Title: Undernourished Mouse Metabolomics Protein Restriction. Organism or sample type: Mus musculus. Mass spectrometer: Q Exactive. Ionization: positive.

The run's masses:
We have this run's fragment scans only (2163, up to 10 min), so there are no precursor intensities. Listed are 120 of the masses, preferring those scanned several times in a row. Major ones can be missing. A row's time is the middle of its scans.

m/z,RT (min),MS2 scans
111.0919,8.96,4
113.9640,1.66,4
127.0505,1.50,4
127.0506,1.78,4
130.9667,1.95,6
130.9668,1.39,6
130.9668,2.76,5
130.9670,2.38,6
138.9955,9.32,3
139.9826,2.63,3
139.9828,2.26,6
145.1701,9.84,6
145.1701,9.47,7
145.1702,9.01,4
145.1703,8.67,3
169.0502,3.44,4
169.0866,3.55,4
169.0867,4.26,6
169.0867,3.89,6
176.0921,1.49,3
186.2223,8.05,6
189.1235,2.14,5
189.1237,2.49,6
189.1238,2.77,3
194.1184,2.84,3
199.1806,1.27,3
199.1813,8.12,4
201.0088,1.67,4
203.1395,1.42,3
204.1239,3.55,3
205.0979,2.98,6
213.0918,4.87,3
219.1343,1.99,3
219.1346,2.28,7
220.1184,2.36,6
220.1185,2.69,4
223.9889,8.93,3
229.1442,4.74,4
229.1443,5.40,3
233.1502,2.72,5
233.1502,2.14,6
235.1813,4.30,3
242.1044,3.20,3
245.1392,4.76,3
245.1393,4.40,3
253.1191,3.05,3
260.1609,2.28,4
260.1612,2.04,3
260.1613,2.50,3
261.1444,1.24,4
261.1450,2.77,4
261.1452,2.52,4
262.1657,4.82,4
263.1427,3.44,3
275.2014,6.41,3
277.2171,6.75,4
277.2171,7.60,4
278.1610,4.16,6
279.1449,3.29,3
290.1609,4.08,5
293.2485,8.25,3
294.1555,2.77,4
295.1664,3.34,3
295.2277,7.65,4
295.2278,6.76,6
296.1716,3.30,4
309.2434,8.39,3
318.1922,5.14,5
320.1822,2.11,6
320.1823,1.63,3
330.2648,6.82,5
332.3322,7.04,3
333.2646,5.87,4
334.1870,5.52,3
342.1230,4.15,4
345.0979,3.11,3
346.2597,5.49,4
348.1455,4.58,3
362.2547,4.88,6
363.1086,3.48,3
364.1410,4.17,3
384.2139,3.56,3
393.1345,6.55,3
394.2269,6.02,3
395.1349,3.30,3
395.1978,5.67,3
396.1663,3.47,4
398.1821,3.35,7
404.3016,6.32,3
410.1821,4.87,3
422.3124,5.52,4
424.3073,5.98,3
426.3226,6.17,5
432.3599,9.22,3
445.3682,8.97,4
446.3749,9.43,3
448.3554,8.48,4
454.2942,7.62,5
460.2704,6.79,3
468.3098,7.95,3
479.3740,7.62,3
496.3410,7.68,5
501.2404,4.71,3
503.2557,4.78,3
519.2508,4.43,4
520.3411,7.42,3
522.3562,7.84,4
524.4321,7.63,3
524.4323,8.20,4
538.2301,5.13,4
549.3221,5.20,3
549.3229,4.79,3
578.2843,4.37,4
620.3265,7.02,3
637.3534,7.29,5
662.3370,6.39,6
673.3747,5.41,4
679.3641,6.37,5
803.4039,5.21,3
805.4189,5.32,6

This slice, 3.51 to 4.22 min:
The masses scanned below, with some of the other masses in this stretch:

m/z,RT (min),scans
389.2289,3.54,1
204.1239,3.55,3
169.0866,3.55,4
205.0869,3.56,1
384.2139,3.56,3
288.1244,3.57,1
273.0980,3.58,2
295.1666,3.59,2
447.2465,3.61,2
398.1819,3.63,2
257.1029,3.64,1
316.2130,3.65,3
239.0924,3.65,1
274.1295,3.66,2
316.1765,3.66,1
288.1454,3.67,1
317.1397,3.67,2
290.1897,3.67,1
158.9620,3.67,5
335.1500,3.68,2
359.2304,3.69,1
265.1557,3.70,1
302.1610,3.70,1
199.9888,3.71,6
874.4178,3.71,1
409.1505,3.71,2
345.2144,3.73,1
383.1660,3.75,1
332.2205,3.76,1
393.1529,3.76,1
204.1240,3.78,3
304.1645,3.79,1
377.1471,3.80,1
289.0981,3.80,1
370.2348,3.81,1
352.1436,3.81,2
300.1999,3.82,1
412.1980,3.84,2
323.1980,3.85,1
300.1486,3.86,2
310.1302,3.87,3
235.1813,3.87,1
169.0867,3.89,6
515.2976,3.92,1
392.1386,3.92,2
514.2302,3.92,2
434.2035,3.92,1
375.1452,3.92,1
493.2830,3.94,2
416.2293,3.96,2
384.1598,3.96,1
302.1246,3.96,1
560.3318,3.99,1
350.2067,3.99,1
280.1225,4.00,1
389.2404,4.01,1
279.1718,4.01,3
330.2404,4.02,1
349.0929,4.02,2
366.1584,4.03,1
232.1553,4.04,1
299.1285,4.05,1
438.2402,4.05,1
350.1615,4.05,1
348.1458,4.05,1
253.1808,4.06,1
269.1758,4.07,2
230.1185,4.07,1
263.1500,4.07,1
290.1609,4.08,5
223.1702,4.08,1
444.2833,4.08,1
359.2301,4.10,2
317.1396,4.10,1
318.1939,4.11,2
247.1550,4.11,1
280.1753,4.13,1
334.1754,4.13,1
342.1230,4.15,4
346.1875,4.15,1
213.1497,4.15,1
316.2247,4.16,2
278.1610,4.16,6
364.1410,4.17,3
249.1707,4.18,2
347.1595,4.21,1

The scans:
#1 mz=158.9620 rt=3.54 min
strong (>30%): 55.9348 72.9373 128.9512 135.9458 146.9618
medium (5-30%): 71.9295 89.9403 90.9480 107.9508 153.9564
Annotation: Reads as salt cluster ion. Estimated probability 0.80.

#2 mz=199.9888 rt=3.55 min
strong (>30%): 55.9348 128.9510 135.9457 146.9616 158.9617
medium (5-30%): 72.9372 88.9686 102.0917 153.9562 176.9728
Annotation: Reads as inorganic or metal-containing ion. Estimated probability 0.80.

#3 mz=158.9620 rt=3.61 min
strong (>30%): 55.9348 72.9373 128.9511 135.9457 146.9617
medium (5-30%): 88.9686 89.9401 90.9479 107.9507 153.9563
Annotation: Reads as salt cluster ion. Estimated probability 0.80.

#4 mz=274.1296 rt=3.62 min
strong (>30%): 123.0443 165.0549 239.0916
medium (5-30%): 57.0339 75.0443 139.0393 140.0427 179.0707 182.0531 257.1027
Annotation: Ion formula C12H20NO6+; adduct and structure open. Estimated probability 1.00.
Peaks: m/z 257.1027 C12H17O6+ (loss of NH3); m/z 239.0916 C12H15O5+ (loss of H2O + NH3); m/z 179.0707 C10H11O3+; m/z 165.0549 C9H9O3+; m/z 139.0393 C7H7O3+; m/z 123.0443 C7H7O2+; m/z 75.0443 C3H7O2+; m/z 57.0339 C3H5O+

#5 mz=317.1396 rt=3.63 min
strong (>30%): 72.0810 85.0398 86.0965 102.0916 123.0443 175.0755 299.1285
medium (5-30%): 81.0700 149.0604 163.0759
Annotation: Precursor loses H2O to 299.1285. Fragments with one fitting formula: 123.0443 C7H7O2+, 102.0916 C5H12NO+, 86.0965 C5H12N+, 85.0398 C3H5N2O+, 81.0700 C6H9+, 72.0810 C4H10N+. Commonly read as 86.0965 (leucine or isoleucine immonium), though other structures fit.

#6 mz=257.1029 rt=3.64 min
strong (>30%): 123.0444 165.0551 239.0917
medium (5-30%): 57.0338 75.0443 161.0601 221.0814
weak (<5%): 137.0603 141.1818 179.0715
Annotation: Ion formula C12H17O6+; adduct and structure open. Estimated probability 1.00. Class: Glycerolipids.
Peaks: m/z 239.0917 C12H15O5+ (loss of H2O); m/z 221.0814 C12H13O4+ (loss of 2 H2O); m/z 179.0715 C10H11O3+ (loss of C2H6O3); m/z 165.0551 C9H9O3+ (loss of C3H8O3); m/z 161.0601 C10H9O2+; m/z 137.0603 C8H9O2+; m/z 123.0444 C7H7O2+; m/z 75.0443 C3H7O2+; m/z 57.0338 C3H5O+

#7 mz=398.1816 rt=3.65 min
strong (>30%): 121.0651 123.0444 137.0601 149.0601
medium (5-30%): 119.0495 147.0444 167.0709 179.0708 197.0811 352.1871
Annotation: Tentative composition C19H28NO8+. Estimated probability 0.60.
Peaks: m/z 197.0811 C10H13O4+; m/z 179.0708 C10H11O3+; m/z 167.0709 C9H11O3+; m/z 149.0601 C9H9O2+; m/z 147.0444 C9H7O2+; m/z 137.0601 C8H9O2+; m/z 123.0444 C7H7O2+; m/z 121.0651 C8H9O+; m/z 119.0495 C8H7O+

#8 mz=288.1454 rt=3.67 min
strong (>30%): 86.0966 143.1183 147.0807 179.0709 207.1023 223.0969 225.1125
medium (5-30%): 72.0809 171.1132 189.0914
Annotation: Fragments with one fitting formula: 171.1132 C8H15N2O2+, 143.1183 C7H15N2O+, 86.0966 C5H12N+, 72.0809 C4H10N+. Commonly read as 86.0966 (leucine or isoleucine immonium), though other structures fit.

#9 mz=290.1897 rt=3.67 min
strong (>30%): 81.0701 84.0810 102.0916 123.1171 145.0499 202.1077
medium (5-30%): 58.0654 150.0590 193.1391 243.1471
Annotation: Fragments with one fitting formula: 123.1171 C9H15+, 102.0916 C5H12NO+, 84.0810 C5H10N+, 81.0701 C6H9+, 58.0654 C3H8N+. Commonly read as 84.0810 (lysine or pipecolate immonium), though other structures fit.

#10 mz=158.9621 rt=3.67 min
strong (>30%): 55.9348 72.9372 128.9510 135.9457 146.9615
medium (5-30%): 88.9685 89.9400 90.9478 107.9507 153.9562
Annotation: Reads as salt cluster ion. Estimated probability 0.80.

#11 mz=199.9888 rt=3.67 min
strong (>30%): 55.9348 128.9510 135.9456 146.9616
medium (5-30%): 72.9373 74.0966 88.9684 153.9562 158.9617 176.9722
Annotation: Reads as inorganic or metal-containing ion. Estimated probability 0.80.

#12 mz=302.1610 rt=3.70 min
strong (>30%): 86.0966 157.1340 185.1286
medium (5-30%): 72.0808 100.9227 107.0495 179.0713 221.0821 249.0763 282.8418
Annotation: Tentative composition C14H24NO6+. Another ion of the same compound would help confirm this. Estimated probability 0.58.
Peaks: m/z 221.0821 C12H13O4+; m/z 107.0495 C7H7O+; m/z 86.0966 C5H12N+; m/z 72.0808 C4H10N+

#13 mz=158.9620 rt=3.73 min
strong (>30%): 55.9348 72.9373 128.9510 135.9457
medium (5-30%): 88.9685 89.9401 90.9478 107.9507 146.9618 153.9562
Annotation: Reads as salt cluster ion. Estimated probability 0.80.

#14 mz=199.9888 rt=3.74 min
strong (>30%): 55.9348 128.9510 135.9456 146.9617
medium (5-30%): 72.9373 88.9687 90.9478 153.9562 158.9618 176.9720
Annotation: Reads as inorganic or metal-containing ion. Estimated probability 0.80.

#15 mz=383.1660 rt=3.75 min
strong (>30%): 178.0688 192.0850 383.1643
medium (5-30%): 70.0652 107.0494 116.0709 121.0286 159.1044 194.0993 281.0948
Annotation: Possibly a dimer of the ion at 192.0850. Fragments with one fitting formula: 116.0709 C5H10NO2+, 107.0494 C7H7O+, 70.0652 C4H8N+. Commonly read as 70.0652 (proline immonium), though other structures fit.

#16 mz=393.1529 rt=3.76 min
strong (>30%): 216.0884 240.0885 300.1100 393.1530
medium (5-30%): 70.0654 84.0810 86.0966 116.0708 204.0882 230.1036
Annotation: [M+H]+ of C16H20N6O6; best candidate, uncertain: COC(=O)NC(C(=O)OC)C(O)Cc1c(C)nc2n(C)c3nc[nH]c3c(=O)n12. Estimated probability 0.66.
Peaks: m/z 393.1530 C16H21N6O6+ precursor; m/z 300.1100 C14H14N5O3+ (loss of C2H7NO3); m/z 240.0885 C12H10N5O+; m/z 216.0884 C10H10N5O+; m/z 204.0882 C9H10N5O+; m/z 116.0708 C5H10NO2+; m/z 86.0966 C5H12N+; m/z 84.0810 C5H10N+; m/z 70.0654 C4H8N+
Ranked candidates for C16H20N6O6 [M+H]+: COC(=O)NC(C(=O)OC)C(O)Cc1c(C)nc2n(C)c3nc[nH]c3c(=O)n12 0.66; not listed 0.34

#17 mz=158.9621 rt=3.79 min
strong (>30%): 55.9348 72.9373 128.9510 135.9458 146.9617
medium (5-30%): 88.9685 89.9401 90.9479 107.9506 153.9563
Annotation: Reads as salt cluster ion. Estimated probability 0.80.

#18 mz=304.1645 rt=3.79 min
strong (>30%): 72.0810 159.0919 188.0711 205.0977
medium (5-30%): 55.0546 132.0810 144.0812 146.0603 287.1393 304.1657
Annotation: Fragments with one fitting formula: 159.0919 C10H11N2+, 144.0812 C10H10N+, 132.0810 C9H10N+, 72.0810 C4H10N+, 55.0546 C4H7+. Commonly read as 159.0919 (tryptophan immonium), though other structures fit. Tentative formulas, best first: C14H23N3NaO3+ 0.16.

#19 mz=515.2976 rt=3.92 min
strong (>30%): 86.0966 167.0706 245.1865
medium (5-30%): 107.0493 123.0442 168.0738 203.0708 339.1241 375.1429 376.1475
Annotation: Fragments with one fitting formula: 123.0442 C7H7O2+, 107.0493 C7H7O+, 86.0966 C5H12N+. Commonly read as 86.0966 (leucine or isoleucine immonium), though other structures fit. Tentative formulas, best first: C25H43N2O9+ 0.50.

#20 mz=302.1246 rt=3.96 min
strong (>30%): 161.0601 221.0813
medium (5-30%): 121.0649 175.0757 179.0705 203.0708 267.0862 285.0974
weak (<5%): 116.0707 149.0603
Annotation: C13H20NO7+; most likely C13H16O7 as [M+NH4]+. No structure assigned. Estimated probability 0.96.
Peaks: m/z 285.0974 C13H17O7+ (loss of NH3); m/z 267.0862 C13H15O6+ (loss of H2O + NH3); m/z 221.0813 C12H13O4+; m/z 203.0708 C12H11O3+; m/z 179.0705 C10H11O3+; m/z 175.0757 C11H11O2+; m/z 161.0601 C10H9O2+; m/z 149.0603 C9H9O2+; m/z 121.0649 C8H9O+

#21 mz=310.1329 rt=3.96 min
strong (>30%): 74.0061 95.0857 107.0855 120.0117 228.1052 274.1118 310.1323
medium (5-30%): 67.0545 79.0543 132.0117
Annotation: Ion formula C12H24NO6S+; adduct and structure open. Estimated probability 0.99. Class: Carboxylic acids and derivatives.
Peaks: m/z 310.1323 C12H24NO6S+ precursor; m/z 274.1118 C12H20NO4S+ (loss of 2 H2O); m/z 228.1052 C11H18NO2S+; m/z 132.0117 C4H6NO2S+; m/z 120.0117 C3H6NO2S+; m/z 107.0855 C8H11+; m/z 95.0857 C7H11+; m/z 79.0543 C6H7+; m/z 74.0061 C2H4NS+; m/z 67.0545 C5H7+

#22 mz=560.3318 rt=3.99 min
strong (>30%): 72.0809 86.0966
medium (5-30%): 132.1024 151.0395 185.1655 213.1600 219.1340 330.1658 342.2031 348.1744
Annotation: C25H46N5O9+; most likely C25H45N5O9 as [M+H]+. No structure assigned. Estimated probability 0.91.
Peaks: m/z 348.1744 C9H26N5O9+; m/z 342.2031 C16H28N3O5+; m/z 330.1658 C14H24N3O6+; m/z 219.1340 C9H19N2O4+; m/z 213.1600 C11H21N2O2+; m/z 185.1655 C10H21N2O+; m/z 151.0395 C8H7O3+; m/z 132.1024 C6H14NO2+; m/z 86.0966 C5H12N+; m/z 72.0809 C4H10N+

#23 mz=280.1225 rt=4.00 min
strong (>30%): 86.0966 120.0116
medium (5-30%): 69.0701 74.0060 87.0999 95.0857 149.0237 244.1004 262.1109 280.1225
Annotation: C11H22NO5S+; most likely C11H21NO5S as [M+H]+. No structure assigned. Estimated probability 0.96. Class: Carboxylic acids and derivatives.
Peaks: m/z 280.1225 C11H22NO5S+ precursor; m/z 262.1109 C11H20NO4S+ (loss of H2O); m/z 244.1004 C11H18NO3S+ (loss of 2 H2O); m/z 149.0237 C8H5O3+; m/z 120.0116 C3H6NO2S+; m/z 95.0857 C7H11+; m/z 86.0966 C5H12N+; m/z 74.0060 C2H4NS+; m/z 69.0701 C5H9+
Ranked candidates for C11H21NO5S [M+H]+: CCCCCC(O)C(SCC(N)C(=O)O)C(=O)O (in silico) 0.12; CCCCCC(SCC(N)C(=O)O)C(O)C(=O)O (in silico) 0.03; not listed 0.85

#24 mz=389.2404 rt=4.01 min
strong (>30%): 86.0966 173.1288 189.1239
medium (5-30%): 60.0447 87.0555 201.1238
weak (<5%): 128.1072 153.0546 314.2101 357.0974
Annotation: C17H33N4O6+; most likely C17H32N4O6 as [M+H]+. No structure assigned. Estimated probability 0.98. Class: Polypeptides.
Peaks: m/z 201.1238 C9H17N2O3+; m/z 189.1239 C8H17N2O3+; m/z 173.1288 C8H17N2O2+; m/z 128.1072 C7H14NO+; m/z 87.0555 C3H7N2O+; m/z 86.0966 C5H12N+; m/z 60.0447 C2H6NO+
Ranked candidates for C17H32N4O6 [M+H]+: CC(C)CC(NC(=O)C(N)CO)C(=O)NC(CC(C)C)C(=O)NCC(=O)O (in silico) 0.12; CCC(C)C(NC(=O)C(N)CO)C(=O)NC(CC(C)C)C(=O)NCC(=O)O (in silico) 0.03; not listed 0.85

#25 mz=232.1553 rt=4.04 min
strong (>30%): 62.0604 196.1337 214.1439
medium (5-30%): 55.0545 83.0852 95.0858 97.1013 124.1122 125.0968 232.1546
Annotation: Ion formula C11H22NO4+; adduct and structure open. Estimated probability 1.00. Class: Hydroxy acids and derivatives.
Peaks: m/z 232.1546 C11H22NO4+ precursor; m/z 214.1439 C11H20NO3+ (loss of H2O); m/z 196.1337 C11H18NO2+ (loss of 2 H2O); m/z 125.0968 C8H13O+; m/z 124.1122 C8H14N+; m/z 97.1013 C7H13+; m/z 95.0858 C7H11+; m/z 83.0852 C6H11+; m/z 62.0604 C2H8NO+; m/z 55.0545 C4H7+

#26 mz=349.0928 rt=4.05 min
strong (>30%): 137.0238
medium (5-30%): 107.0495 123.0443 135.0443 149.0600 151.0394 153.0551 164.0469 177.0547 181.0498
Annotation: Ion formula C17H17O8+; adduct and structure open. Estimated probability 0.99.
Peaks: m/z 181.0498 C9H9O4+; m/z 177.0547 C10H9O3+; m/z 164.0469 C9H8O3+•; m/z 153.0551 C8H9O3+; m/z 151.0394 C8H7O3+; m/z 149.0600 C9H9O2+; m/z 137.0238 C7H5O3+; m/z 135.0443 C8H7O2+; m/z 123.0443 C7H7O2+; m/z 107.0495 C7H7O+

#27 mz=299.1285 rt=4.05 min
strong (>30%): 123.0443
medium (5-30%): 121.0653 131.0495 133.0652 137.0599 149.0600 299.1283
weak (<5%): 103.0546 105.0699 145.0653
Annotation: Ion formula C18H19O4+; adduct and structure open. Estimated probability 1.00.
Peaks: m/z 299.1283 C18H19O4+ precursor; m/z 149.0600 C9H9O2+; m/z 137.0599 C8H9O2+; m/z 133.0652 C9H9O+; m/z 131.0495 C9H7O+; m/z 123.0443 C7H7O2+; m/z 121.0653 C8H9O+; m/z 103.0546 C8H7+
Ranked candidates: 2',4'-Dihydroxy-3,7':4,8'-diepoxylign-7-ene, CC=Cc1ccc2c(c1)OC(c1ccc(O)cc1O)C(C)O2 as [M+H]+ 0.33; OCC(Cc1ccc(O)c(O)c1)C(CO)Cc1ccc(O)c(O)c1 as [M+H-2H2O]+ 0.07; not listed 0.60

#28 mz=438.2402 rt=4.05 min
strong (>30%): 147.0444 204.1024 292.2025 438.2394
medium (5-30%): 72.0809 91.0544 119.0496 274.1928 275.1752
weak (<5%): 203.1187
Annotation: Tentative: Dicoumaroyl Spermidine (C25H31N3O4, [M+H]+), O=C(C=Cc1ccc(O)cc1)NCCCCNCCCNC(=O)C=Cc1ccc(O)cc1, or a close isomer.
Peaks: m/z 438.2394 C25H32N3O4+ precursor; m/z 292.2025 C16H26N3O2+; m/z 275.1752 C16H23N2O2+; m/z 274.1928 C16H24N3O+; m/z 204.1024 C12H14NO2+; m/z 203.1187 C12H15N2O+; m/z 147.0444 C9H7O2+; m/z 119.0496 C8H7O+; m/z 72.0809 C4H10N+

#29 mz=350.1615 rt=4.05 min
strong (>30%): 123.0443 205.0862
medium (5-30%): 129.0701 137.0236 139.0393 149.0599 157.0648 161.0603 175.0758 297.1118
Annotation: C18H24NO6+; most likely C18H20O6 as [M+NH4]+. No structure assigned. Estimated probability 0.98.
Peaks: m/z 297.1118 C18H17O4+ (loss of 2 H2O + NH3); m/z 205.0862 C12H13O3+; m/z 175.0758 C11H11O2+; m/z 161.0603 C10H9O2+; m/z 157.0648 C11H9O+; m/z 149.0599 C9H9O2+; m/z 139.0393 C7H7O3+; m/z 137.0236 C7H5O3+; m/z 129.0701 C10H9+; m/z 123.0443 C7H7O2+

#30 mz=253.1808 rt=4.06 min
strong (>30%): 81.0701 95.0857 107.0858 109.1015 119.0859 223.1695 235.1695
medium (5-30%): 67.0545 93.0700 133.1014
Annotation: C15H25O3+; most likely C15H24O3 as [M+H]+. No structure assigned. Estimated probability 0.87.
Peaks: m/z 235.1695 C15H23O2+ (loss of H2O); m/z 223.1695 C14H23O2+ (loss of CH2O); m/z 133.1014 C10H13+; m/z 119.0859 C9H11+; m/z 109.1015 C8H13+; m/z 107.0858 C8H11+; m/z 95.0857 C7H11+; m/z 93.0700 C7H9+; m/z 81.0701 C6H9+; m/z 67.0545 C5H7+

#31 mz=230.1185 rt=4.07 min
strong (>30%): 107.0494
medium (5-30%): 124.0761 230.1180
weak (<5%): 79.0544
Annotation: Ion formula C14H16NO2+; adduct and structure open. Estimated probability 1.00.
Peaks: m/z 230.1180 C14H16NO2+ precursor; m/z 124.0761 C7H10NO+; m/z 107.0494 C7H7O+

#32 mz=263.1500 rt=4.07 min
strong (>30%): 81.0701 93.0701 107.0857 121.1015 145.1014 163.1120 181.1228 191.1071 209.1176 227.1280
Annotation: C12H23O6+; most likely C12H22O6 as [M+H]+. No structure assigned. Estimated probability 0.98.
Peaks: m/z 227.1280 C12H19O4+ (loss of 2 H2O); m/z 209.1176 C12H17O3+ (loss of 3 H2O); m/z 191.1071 C12H15O2+; m/z 181.1228 C11H17O2+; m/z 163.1120 C11H15O+; m/z 145.1014 C11H13+; m/z 121.1015 C9H13+; m/z 107.0857 C8H11+; m/z 93.0701 C7H9+; m/z 81.0701 C6H9+

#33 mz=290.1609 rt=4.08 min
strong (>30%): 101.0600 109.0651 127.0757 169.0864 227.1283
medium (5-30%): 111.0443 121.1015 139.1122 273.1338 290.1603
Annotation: Ion formula C13H24NO6+; adduct and structure open. Estimated probability 0.99.
Peaks: m/z 290.1603 C13H24NO6+ precursor; m/z 273.1338 C13H21O6+ (loss of NH3); m/z 227.1283 C12H19O4+ (loss of CH5NO2); m/z 169.0864 C9H13O3+; m/z 139.1122 C9H15O+; m/z 127.0757 C7H11O2+; m/z 121.1015 C9H13+; m/z 111.0443 C6H7O2+; m/z 109.0651 C7H9O+; m/z 101.0600 C5H9O2+

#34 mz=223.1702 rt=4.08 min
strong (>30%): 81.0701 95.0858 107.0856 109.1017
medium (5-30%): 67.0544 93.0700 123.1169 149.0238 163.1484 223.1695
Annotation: Ion formula C14H23O2+; adduct and structure open. Estimated probability 1.00.
Peaks: m/z 223.1695 C14H23O2+ precursor; m/z 163.1484 C12H19+ (loss of C2H4O2); m/z 123.1169 C9H15+; m/z 109.1017 C8H13+; m/z 107.0856 C8H11+; m/z 95.0858 C7H11+; m/z 93.0700 C7H9+; m/z 81.0701 C6H9+; m/z 67.0544 C5H7+

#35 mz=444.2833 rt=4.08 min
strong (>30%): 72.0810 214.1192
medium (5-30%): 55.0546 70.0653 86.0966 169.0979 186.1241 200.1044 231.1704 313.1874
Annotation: C20H38N5O6+; most likely C20H37N5O6 as [M+H]+. No structure assigned. Estimated probability 0.98.
Peaks: m/z 313.1874 C14H25N4O4+; m/z 231.1704 C11H23N2O3+; m/z 214.1192 C9H16N3O3+; m/z 186.1241 C8H16N3O2+; m/z 169.0979 C8H13N2O2+; m/z 86.0966 C5H12N+; m/z 72.0810 C4H10N+; m/z 70.0653 C4H8N+; m/z 55.0546 C4H7+

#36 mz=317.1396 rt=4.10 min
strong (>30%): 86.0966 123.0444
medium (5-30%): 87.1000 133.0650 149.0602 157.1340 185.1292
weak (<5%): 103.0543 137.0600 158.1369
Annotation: Fragments with one fitting formula: 157.1340 C8H17N2O+, 123.0444 C7H7O2+, 86.0966 C5H12N+. Commonly read as 86.0966 (leucine or isoleucine immonium), though other structures fit.

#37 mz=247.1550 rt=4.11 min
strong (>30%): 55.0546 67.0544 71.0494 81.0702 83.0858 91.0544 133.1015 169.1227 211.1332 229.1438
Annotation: C12H23O5+; most likely C12H22O5 as [M+H]+. No structure assigned. Estimated probability 0.94.
Peaks: m/z 229.1438 C12H21O4+ (loss of H2O); m/z 211.1332 C12H19O3+ (loss of 2 H2O); m/z 169.1227 C10H17O2+ (loss of C2H6O3); m/z 133.1015 C10H13+; m/z 91.0544 C7H7+; m/z 83.0858 C6H11+; m/z 81.0702 C6H9+; m/z 71.0494 C4H7O+; m/z 67.0544 C5H7+; m/z 55.0546 C4H7+

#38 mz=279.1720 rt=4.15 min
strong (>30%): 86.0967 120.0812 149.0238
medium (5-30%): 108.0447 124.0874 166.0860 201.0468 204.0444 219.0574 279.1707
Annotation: C15H23N2O3+; most likely C15H22N2O3 as [M+H]+. No structure assigned. Estimated probability 0.96.
Peaks: m/z 279.1707 C15H23N2O3+ precursor; m/z 166.0860 C9H12NO2+; m/z 149.0238 C8H5O3+; m/z 120.0812 C8H10N+; m/z 108.0447 C6H6NO+; m/z 86.0967 C5H12N+
Ranked candidates for C15H22N2O3 [M+H]+: H-Leu-Phe-OH, CC(C)CC(N)C(=O)NC(Cc1ccccc1)C(=O)O 0.16; H-Ile-Phe, CCC(C)C(N)C(=O)NC(Cc1ccccc1)C(=O)O 0.11; not listed 0.73

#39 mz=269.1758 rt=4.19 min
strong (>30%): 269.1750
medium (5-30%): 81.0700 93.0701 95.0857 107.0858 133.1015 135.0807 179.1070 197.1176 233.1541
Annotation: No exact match. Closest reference: FA 18:2;O3 ([M+H-H2O]+ 311.2217), shifted by -42.0470 (-C3H6). That gives C15H25O4+. The scaffold is a hypothesis.
Peaks: m/z 269.1750 C15H25O4+ precursor; m/z 233.1541 C15H21O2+ (loss of 2 H2O); m/z 135.0807 C9H11O+; m/z 133.1015 C10H13+; m/z 107.0858 C8H11+; m/z 95.0857 C7H11+; m/z 93.0701 C7H9+; m/z 81.0700 C6H9+

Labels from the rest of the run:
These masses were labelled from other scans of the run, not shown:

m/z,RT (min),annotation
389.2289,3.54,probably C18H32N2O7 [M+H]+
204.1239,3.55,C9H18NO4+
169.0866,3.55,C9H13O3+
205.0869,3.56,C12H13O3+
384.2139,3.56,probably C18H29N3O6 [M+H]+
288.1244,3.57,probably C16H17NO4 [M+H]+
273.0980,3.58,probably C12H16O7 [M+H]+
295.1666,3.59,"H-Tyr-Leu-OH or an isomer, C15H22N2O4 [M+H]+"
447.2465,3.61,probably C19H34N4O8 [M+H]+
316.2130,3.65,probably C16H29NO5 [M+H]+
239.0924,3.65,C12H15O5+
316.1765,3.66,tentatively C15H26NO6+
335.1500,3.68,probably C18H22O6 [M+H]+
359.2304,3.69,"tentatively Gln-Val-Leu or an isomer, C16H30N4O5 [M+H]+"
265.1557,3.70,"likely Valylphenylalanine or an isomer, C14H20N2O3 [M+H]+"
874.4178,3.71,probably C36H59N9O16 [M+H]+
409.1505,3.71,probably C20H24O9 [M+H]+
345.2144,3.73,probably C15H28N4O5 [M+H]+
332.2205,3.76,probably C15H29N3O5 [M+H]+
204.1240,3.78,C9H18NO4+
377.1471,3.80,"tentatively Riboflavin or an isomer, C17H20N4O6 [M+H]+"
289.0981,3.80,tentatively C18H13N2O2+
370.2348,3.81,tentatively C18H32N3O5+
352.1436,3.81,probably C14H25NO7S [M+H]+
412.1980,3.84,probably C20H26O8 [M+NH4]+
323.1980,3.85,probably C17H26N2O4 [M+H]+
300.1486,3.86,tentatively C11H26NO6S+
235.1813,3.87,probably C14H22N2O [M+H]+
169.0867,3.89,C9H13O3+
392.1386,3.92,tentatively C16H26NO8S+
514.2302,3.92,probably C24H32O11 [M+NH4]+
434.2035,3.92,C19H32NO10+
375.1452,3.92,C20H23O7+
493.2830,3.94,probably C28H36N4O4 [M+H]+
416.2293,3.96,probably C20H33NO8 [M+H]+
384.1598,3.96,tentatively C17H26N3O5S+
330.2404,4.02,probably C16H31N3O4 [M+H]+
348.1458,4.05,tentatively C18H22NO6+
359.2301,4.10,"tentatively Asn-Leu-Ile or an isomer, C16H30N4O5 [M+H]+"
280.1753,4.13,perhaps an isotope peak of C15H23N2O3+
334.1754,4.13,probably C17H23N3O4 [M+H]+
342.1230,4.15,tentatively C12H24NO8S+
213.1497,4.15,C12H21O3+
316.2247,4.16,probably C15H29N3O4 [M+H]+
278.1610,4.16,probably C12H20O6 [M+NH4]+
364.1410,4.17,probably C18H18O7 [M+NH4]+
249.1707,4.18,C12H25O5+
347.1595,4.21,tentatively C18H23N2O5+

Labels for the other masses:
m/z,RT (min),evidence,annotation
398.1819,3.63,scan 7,tentatively C19H28NO8+
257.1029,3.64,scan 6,C12H17O6+
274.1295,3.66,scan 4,C12H20NO6+
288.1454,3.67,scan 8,no label
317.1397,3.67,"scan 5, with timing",probably [M+H-H2O]+ of the molecule that gives 335.1500 (C18H22O6)
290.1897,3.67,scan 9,no label
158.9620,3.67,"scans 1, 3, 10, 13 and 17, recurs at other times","probably a salt cluster ion (perhaps background, or a peak's tail)"
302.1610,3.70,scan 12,tentatively C14H24NO6+
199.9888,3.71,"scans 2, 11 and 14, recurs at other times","probably an inorganic or metal-containing ion (perhaps background, or a peak's tail)"
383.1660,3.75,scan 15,no label
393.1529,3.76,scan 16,"tentatively COC(=O)NC(C(=O)OC)C(O)Cc1c(C)nc2n(C)c3nc[nH]c3c(=O)n12, C16H20N6O6 [M+H]+"
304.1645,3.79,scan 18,no label
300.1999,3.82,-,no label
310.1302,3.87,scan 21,C12H24NO6S+
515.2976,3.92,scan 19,no label
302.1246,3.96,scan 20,probably C13H16O7 [M+NH4]+
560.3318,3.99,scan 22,probably C25H45N5O9 [M+H]+
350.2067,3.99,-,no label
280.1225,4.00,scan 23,probably C11H21NO5S [M+H]+
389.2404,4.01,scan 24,probably C17H32N4O6 [M+H]+
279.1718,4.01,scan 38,probably C15H22N2O3 [M+H]+
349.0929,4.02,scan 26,C17H17O8+
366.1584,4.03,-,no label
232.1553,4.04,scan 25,C11H22NO4+
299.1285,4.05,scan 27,C18H19O4+
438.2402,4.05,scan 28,"tentatively Dicoumaroyl Spermidine or an isomer, C25H31N3O4 [M+H]+"
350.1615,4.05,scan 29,probably C18H20O6 [M+NH4]+
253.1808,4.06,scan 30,probably C15H24O3 [M+H]+
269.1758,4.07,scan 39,C15H25O4+
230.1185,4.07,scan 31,C14H16NO2+
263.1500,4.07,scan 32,probably C12H22O6 [M+H]+
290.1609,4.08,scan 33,C13H24NO6+
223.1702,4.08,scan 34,C14H23O2+
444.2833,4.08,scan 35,probably C20H37N5O6 [M+H]+
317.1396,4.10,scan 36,no label
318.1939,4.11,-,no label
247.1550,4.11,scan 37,probably C12H22O5 [M+H]+
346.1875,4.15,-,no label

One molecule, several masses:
- At 3.68 min, 2 masses probably come from one molecule, C18H22O6: 335.1500 [M+H]+ and 317.1397 [M+H-H2O]+.